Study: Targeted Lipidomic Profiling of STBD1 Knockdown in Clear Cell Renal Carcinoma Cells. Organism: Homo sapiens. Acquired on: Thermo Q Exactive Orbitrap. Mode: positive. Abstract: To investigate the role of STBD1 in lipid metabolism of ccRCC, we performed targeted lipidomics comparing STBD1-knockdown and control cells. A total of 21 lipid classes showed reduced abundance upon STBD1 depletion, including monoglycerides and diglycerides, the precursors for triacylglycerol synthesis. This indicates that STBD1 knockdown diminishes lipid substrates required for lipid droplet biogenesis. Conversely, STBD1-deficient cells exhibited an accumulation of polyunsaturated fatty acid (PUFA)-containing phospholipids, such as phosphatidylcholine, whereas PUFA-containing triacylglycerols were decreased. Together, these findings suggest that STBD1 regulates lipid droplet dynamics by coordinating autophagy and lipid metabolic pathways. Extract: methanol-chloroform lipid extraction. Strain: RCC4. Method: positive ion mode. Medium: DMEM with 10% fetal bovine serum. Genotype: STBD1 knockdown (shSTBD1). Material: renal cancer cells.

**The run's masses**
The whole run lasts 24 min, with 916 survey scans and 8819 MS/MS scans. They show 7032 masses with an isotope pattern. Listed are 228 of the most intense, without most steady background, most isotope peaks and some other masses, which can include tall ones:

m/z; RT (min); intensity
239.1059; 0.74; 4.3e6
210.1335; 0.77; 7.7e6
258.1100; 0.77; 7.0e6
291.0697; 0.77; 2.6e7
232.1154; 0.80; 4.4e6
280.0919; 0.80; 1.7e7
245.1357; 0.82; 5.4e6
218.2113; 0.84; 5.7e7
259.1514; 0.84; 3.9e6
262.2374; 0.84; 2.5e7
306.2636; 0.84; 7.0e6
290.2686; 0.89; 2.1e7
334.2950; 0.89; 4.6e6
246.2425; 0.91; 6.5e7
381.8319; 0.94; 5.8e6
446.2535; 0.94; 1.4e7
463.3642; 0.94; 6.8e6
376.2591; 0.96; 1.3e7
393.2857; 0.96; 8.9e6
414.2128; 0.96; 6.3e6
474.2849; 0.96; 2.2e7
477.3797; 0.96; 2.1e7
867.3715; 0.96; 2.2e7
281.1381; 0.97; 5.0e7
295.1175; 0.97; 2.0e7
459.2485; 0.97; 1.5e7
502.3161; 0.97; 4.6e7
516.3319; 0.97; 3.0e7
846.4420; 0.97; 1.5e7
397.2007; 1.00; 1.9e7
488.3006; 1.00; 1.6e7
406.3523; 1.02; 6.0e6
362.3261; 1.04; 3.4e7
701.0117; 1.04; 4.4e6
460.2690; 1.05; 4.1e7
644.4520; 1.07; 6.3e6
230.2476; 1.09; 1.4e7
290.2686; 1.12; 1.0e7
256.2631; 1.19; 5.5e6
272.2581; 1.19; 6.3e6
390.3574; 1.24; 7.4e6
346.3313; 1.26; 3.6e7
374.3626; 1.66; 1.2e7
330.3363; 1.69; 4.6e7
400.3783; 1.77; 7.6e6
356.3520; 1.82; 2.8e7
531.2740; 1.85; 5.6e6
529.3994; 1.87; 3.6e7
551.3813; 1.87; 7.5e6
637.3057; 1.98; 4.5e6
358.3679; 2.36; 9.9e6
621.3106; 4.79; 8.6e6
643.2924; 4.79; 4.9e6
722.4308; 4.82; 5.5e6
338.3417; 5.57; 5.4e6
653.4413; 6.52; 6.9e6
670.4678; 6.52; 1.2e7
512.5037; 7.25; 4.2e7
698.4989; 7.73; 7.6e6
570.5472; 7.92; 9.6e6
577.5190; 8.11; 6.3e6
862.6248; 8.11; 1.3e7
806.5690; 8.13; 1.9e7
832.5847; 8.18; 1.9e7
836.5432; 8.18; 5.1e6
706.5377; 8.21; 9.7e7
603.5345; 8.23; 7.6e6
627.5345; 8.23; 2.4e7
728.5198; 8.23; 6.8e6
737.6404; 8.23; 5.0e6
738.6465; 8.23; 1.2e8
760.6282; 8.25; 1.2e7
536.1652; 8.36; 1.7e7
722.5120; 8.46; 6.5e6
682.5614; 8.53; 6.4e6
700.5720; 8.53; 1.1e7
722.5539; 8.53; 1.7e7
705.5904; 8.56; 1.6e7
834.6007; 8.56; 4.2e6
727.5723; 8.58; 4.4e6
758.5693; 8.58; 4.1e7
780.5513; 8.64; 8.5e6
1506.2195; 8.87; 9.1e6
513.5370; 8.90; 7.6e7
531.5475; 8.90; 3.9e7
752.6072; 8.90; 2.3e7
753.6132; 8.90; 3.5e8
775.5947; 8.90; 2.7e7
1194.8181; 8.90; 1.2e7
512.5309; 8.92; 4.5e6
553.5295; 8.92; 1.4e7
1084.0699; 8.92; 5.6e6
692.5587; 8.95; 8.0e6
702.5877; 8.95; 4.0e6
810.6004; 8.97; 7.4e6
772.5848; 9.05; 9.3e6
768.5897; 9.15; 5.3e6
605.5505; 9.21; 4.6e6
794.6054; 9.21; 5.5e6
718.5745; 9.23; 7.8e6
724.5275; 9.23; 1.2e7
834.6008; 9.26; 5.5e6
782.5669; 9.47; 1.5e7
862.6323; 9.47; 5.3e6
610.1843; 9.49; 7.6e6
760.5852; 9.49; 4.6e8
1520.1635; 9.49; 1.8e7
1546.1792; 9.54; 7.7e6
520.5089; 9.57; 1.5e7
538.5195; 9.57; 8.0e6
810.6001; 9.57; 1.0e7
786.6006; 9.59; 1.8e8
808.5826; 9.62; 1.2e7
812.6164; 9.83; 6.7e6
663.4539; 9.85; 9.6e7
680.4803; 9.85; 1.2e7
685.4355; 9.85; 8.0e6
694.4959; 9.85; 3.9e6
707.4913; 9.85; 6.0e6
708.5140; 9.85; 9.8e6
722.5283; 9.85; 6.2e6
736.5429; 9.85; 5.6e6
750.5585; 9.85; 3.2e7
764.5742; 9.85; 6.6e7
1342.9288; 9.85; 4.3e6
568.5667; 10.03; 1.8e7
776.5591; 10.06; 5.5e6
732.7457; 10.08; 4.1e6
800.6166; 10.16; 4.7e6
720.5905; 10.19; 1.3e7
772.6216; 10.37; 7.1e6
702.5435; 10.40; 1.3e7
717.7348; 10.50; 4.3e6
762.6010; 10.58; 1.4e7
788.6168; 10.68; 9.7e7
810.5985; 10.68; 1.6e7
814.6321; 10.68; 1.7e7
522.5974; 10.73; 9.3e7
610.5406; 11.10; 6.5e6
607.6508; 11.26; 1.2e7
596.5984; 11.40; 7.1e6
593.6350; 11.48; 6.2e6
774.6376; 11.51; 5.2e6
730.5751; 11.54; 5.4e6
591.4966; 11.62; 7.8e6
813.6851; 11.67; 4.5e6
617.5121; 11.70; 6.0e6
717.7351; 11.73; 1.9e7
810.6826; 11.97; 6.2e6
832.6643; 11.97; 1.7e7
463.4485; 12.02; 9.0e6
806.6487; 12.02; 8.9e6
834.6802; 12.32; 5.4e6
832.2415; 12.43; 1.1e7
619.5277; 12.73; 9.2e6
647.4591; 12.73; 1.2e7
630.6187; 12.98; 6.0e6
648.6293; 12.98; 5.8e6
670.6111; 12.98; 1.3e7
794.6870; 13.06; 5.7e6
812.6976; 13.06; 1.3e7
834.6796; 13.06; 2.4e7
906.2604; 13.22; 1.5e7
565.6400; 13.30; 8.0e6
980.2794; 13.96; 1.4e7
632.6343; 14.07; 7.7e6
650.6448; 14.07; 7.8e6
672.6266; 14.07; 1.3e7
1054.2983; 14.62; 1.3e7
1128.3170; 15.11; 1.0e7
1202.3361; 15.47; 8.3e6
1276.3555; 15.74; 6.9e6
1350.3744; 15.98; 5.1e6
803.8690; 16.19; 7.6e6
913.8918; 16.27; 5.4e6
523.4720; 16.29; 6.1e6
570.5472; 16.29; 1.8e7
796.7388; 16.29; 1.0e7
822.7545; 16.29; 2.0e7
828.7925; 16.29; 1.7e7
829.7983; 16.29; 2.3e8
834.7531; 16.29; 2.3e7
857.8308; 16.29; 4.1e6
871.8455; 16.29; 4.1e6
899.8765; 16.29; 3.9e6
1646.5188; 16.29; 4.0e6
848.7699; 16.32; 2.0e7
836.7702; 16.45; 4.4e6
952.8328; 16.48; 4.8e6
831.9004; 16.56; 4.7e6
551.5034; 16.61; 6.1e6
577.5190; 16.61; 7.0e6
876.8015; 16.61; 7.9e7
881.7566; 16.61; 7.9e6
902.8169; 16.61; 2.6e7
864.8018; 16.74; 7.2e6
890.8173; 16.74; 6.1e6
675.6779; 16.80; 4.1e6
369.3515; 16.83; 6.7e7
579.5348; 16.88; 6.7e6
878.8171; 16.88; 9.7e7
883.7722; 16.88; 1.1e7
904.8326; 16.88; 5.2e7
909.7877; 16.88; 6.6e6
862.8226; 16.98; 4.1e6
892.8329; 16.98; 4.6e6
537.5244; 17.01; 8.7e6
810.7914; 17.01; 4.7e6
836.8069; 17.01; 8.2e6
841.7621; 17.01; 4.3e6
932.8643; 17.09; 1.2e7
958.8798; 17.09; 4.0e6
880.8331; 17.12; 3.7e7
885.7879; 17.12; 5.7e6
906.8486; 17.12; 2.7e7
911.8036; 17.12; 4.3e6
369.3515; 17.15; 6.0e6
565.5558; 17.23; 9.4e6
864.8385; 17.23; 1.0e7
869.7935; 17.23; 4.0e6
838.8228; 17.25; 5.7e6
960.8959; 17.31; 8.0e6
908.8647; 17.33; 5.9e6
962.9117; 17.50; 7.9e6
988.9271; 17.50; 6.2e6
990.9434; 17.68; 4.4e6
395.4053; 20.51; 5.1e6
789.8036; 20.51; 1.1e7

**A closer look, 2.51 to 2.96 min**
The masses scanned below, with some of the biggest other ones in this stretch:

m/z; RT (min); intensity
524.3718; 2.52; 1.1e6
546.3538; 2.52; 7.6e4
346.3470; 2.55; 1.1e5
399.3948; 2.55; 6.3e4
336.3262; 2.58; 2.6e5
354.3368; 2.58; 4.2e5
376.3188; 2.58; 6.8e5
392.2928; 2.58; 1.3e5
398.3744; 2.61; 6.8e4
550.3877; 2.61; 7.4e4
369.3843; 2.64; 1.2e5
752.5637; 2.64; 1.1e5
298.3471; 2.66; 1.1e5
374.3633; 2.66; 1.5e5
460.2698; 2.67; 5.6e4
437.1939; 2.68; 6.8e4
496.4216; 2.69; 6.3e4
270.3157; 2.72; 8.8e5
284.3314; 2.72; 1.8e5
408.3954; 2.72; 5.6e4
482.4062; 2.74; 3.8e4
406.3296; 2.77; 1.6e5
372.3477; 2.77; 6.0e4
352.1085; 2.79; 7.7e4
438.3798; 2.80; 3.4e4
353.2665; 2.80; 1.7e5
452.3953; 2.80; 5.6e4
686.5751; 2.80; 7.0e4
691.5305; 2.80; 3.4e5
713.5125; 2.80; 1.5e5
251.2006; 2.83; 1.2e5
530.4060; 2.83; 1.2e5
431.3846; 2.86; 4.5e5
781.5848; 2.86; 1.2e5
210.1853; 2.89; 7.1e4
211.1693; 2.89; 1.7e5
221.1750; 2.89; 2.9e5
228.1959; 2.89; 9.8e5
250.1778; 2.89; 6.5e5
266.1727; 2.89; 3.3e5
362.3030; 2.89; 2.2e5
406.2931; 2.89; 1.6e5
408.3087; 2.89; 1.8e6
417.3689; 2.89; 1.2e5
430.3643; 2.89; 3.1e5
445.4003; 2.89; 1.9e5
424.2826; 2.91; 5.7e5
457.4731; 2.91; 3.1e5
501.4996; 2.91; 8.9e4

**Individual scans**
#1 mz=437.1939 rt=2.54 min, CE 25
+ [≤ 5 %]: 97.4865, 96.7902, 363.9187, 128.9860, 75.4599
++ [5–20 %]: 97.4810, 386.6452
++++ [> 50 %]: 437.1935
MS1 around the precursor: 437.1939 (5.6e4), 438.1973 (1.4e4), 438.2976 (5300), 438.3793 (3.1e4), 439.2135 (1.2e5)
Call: Ion formula probably C24H30NaO6+. This ion alone may not settle the call.

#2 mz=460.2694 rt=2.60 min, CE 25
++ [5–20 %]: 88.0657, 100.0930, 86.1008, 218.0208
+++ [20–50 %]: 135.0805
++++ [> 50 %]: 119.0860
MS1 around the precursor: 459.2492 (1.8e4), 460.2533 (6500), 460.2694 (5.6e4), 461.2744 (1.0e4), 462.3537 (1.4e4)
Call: Ion formula probably C26H38NO6+. A better scan would help confirm this.
Peaks: 119.0860 C9H11+; 135.0805 C9H11O+

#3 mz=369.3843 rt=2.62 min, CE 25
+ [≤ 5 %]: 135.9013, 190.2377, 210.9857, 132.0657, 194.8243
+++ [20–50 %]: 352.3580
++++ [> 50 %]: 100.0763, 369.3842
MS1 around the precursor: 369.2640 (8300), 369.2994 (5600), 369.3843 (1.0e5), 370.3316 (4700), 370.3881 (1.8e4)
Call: Ion formula C23H49N2O+; adduct and structure open.
Peaks: 100.0763 C5H10NO+; 352.3580 C23H46NO+ (loss of NH3); 369.3842 precursor
Structure candidates for C23H48N2O [M+H]+, most likely first: N-[2-[heptadecyl(methyl)amino]ethyl]-N-methylacetamide, CCCCCCCCCCCCCCCCCN(C)CCN(C)C(C)=O (0.09); 4-amino-N-octadecylpentanamide, CCCCCCCCCCCCCCCCCCNC(=O)CCC(C)N (0.04); not listed (0.87)

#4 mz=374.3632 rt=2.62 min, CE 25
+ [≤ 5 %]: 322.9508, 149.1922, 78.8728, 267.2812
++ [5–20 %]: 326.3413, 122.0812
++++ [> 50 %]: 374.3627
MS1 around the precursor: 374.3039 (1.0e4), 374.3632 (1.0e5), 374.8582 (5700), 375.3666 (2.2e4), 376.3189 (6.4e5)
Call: Ion formula probably C22H48NO3+. A better scan would help confirm this.

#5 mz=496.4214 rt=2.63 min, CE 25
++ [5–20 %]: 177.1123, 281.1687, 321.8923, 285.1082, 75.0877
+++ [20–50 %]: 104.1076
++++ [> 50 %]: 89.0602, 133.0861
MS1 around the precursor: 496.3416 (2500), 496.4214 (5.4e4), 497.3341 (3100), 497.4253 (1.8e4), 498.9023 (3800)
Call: Ion formula C26H58NO7+; adduct and structure open. Likely class: Organooxygen compounds.

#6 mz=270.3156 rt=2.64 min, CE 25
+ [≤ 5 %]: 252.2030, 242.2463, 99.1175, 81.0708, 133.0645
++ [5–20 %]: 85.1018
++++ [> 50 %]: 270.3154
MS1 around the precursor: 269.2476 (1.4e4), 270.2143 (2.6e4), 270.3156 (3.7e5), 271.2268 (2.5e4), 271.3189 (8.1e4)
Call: Ion formula C18H40N+; adduct and structure open. Likely class: Organonitrogen compounds.
Peaks: 85.1018 C6H13+ (loss of C12H27N); 99.1175 C7H15+ (loss of C11H25N); 270.3154 precursor

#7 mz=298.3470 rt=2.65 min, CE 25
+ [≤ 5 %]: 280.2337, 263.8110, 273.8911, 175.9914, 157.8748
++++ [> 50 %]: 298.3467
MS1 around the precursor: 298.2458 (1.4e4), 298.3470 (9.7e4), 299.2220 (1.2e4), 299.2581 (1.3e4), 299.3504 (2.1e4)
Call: Ion formula probably C20H44N+.

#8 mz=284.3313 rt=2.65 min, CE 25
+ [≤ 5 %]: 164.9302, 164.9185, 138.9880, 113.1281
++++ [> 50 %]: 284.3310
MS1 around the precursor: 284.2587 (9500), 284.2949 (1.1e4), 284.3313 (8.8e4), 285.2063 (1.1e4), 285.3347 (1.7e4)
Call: Ion formula probably C19H42N+.

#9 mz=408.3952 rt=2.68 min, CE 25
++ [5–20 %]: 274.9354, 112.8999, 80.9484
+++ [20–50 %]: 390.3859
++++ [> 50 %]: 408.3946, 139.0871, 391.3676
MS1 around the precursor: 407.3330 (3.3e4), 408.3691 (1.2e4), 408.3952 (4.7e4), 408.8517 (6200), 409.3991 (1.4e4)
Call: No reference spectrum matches. Formula: undetermined. Precursor loses H2O to 390.3859. Small ions: 139.0871 C7H11N2O+.

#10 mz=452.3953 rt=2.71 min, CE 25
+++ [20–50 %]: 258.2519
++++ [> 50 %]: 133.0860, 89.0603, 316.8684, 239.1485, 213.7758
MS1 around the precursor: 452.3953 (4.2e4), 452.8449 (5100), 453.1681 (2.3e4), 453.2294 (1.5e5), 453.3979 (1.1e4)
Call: Ion formula probably C24H54NO6+. A better scan would help confirm this.

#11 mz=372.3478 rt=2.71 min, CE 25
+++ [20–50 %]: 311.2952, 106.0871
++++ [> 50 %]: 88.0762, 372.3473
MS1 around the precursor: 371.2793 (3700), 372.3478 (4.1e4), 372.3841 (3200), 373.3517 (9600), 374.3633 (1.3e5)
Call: C22H46NO3+; most likely C22H45NO3 as [M+H]+. No structure assigned. Likely class: Fatty Acyls.
Peaks: 88.0762 C4H10NO+; 106.0871 C4H12NO2+; 311.2952 C20H39O2+ (loss of C2H7NO); 372.3473 precursor
Structure candidates for C22H45NO3 [M+H]+, most likely first: N,N-bis(2-hydroxyethyl)octadecanamide, CCCCCCCCCCCCCCCCCC(=O)N(CCO)CCO (0.28); 2-(2-hydroxyethylamino)ethyl octadecanoate, CCCCCCCCCCCCCCCCCC(=O)OCCNCCO (0.24); not listed (0.48)

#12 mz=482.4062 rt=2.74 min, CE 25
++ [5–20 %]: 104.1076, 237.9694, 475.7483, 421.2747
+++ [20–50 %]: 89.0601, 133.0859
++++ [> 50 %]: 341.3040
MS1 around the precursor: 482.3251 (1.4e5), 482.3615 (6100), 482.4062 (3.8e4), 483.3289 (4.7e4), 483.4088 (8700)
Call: Ion formula C25H56NO7+; adduct and structure open. A better scan would help confirm this. Some main peaks are unassigned, so the spectrum may be mixed. The spectrum may be mixed.

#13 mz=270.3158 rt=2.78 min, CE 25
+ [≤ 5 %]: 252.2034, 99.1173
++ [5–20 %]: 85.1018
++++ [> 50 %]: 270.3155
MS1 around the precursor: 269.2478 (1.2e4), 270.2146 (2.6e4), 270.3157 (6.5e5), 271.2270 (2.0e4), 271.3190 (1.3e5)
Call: Ion formula C18H40N+; adduct and structure open. Likely class: Organonitrogen compounds.
Peaks: 85.1018 C6H13+ (loss of C12H27N); 99.1173 C7H15+ (loss of C11H25N); 270.3155 precursor

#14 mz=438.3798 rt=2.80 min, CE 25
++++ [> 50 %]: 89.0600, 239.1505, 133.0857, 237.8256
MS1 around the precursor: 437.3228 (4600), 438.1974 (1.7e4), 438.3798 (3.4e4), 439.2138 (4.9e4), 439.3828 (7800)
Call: C23H52NO6+; most likely C23H48O6 as [M+NH4]+. No structure assigned. Likely class: Organooxygen compounds. A better scan would help confirm this.
Peaks: 239.1505 C10H23O6+ (loss of C13H29N)
Structure candidates for C23H48O6 [M+NH4]+, most likely first: 2-[2-[2-[2-(2-tridecoxyethoxy)ethoxy]ethoxy]ethoxy]ethanol, CCCCCCCCCCCCCOCCOCCOCCOCCOCCO (0.12); CCCCCCCCCCCC(C)OCCOCCOCCOCCOCCO (in silico) (0.04); not listed (0.84)

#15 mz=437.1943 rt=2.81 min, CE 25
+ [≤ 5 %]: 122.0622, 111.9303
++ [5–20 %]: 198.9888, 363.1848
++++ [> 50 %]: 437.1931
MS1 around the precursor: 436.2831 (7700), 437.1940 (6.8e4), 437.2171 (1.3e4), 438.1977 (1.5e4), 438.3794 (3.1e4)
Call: Ion formula probably C24H30NaO6+. This ion alone may not settle the call.

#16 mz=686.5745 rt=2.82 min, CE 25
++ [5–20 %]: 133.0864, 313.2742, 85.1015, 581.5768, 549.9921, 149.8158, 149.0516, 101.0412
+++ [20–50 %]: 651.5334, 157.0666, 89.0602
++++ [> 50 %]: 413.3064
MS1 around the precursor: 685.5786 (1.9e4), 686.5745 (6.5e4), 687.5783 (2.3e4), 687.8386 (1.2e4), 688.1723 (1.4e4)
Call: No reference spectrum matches. Formula: undetermined. Small ions: 133.0864 C6H13O3+, 89.0602 C4H9O2+, 85.1015 C6H13+.

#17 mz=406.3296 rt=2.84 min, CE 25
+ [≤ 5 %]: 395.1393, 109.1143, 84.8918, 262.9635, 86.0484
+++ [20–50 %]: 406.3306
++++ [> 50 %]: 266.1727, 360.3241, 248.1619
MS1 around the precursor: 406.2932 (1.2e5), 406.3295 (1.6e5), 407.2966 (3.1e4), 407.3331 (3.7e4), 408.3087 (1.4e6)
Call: Ion formula probably C23H45NNaO3+.

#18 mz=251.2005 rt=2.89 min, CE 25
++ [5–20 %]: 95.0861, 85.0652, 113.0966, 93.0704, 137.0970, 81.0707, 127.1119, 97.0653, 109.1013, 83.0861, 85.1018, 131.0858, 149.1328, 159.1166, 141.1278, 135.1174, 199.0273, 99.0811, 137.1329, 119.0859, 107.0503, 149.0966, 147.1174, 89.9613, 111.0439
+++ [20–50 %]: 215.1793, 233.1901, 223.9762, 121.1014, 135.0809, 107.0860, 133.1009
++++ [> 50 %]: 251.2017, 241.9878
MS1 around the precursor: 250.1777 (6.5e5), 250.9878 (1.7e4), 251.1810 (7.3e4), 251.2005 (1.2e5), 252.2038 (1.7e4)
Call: Ion formula C16H27O2+; adduct and structure open.
Peaks: 81.0707 C6H9+ (loss of C10H18O2); 83.0861 C6H11+ (loss of C10H16O2); 85.0652 C5H9O+ (loss of C11H18O); 85.1018 C6H13+ (loss of C10H14O2); 93.0704 C7H9+ (loss of C9H18O2); 95.0861 C7H11+ (loss of C9H16O2); 97.0653 C6H9O+ (loss of C10H18O); 99.0811 C6H11O+ (loss of C10H16O); 107.0503 C7H7O+ (loss of C9H20O); 107.0860 C8H11+ (loss of C8H16O2); 109.1013 C8H13+ (loss of C8H14O2); 111.0439 C6H7O2+ (loss of C10H20); 113.0966 C7H13O+ (loss of C9H14O); 119.0859 C9H11+ (loss of C7H16O2); 121.1014 C9H13+ (loss of C7H14O2); 127.1119 C8H15O+ (loss of C8H12O); 131.0858 C10H11+; 133.1009 C10H13+ (loss of C6H14O2); 135.0809 C9H11O+ (loss of C7H16O); 135.1174 C10H15+ (loss of C6H12O2); 137.0970 C9H13O+ (loss of C7H14O); 137.1329 C10H17+ (loss of C6H10O2); 141.1278 C9H17O+ (loss of C7H10O); 147.1174 C11H15+ (loss of C5H12O2); 149.0966 C10H13O+ (loss of C6H14O); 149.1328 C11H17+ (loss of C5H10O2); 251.2017 precursor

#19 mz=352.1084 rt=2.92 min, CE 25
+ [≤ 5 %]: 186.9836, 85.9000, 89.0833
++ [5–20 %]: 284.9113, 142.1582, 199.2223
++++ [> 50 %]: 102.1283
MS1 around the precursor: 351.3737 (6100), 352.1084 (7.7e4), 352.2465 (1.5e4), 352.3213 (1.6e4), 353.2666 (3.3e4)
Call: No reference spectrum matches. Ranked ion formulas (unconfirmed): C9H22NO13+, score 0.40. Small ions: 102.1283 C6H16N+.

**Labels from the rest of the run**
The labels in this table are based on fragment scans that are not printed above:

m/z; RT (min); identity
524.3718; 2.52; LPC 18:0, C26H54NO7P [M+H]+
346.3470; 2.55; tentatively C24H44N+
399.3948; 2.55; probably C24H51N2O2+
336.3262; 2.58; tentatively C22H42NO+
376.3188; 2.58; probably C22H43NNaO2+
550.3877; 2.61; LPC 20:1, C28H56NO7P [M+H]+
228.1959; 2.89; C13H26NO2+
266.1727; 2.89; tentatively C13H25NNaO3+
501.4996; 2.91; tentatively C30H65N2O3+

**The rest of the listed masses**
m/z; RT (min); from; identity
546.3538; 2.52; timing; probably [M+Na]+ of the molecule that gives 524.3718 (LPC 18:0)
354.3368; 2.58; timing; probably [M+H]+ of the molecule that gives 376.3188 (C22H43NO2)
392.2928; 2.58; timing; probably [M+K]+ of the molecule that gives 376.3188 (C22H43NO2)
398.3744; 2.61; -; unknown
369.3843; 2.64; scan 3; C23H49N2O+
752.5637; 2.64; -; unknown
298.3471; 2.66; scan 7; tentatively C20H44N+
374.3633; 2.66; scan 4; tentatively C22H48NO3+
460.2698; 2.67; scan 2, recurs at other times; tentatively C26H38NO6+ (perhaps background, or a peak's tail)
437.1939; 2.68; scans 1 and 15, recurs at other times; tentatively C24H30NaO6+ (perhaps background, or a peak's tail)
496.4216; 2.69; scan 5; C26H58NO7+
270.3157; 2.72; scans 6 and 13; C18H40N+
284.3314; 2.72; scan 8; tentatively C19H42N+
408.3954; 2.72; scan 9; unknown
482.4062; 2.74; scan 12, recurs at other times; probably C25H56NO7+ (the spectrum may be mixed) (perhaps background, or a peak's tail)
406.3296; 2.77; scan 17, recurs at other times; tentatively C23H45NNaO3+ (perhaps background, or a peak's tail)
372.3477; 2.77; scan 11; probably C22H45NO3 [M+H]+
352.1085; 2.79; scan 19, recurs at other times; unknown (perhaps background, or a peak's tail)
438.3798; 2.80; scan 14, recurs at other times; probably C23H48O6 [M+NH4]+ (perhaps background, or a peak's tail)
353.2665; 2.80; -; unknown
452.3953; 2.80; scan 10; tentatively C24H54NO6+
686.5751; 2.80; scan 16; unknown
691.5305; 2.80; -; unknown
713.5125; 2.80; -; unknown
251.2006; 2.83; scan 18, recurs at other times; C16H27O2+ (perhaps background, or a peak's tail)
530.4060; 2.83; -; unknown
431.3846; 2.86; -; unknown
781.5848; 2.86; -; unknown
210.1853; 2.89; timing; probably [M+H-H2O]+ of the molecule that gives 228.1959 (C13H25NO2)
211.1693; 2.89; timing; probably [M+H-NH3]+ of the molecule that gives 228.1959 (C13H25NO2)
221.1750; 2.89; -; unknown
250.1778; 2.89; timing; probably [M+Na]+ of the molecule that gives 228.1959 (C13H25NO2)
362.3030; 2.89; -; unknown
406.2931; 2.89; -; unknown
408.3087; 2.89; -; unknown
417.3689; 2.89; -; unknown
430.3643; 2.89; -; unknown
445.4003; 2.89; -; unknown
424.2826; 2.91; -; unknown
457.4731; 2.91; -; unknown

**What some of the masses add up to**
- At 2.52 min, 2 masses probably come from one molecule, LPC 18:0 (C26H54NO7P): 524.3718 [M+H]+ and 546.3538 [M+Na]+.
- At 2.58 min, 3 masses probably come from one molecule, C22H43NO2: 376.3188 [M+Na]+, 354.3368 [M+H]+ and 392.2928 [M+K]+.
- At 2.89 min, 4 masses probably come from one molecule, C13H25NO2: 228.1959 [M+H]+, 250.1778 [M+Na]+, 210.1853 [M+H-H2O]+ and 211.1693 [M+H-NH3]+.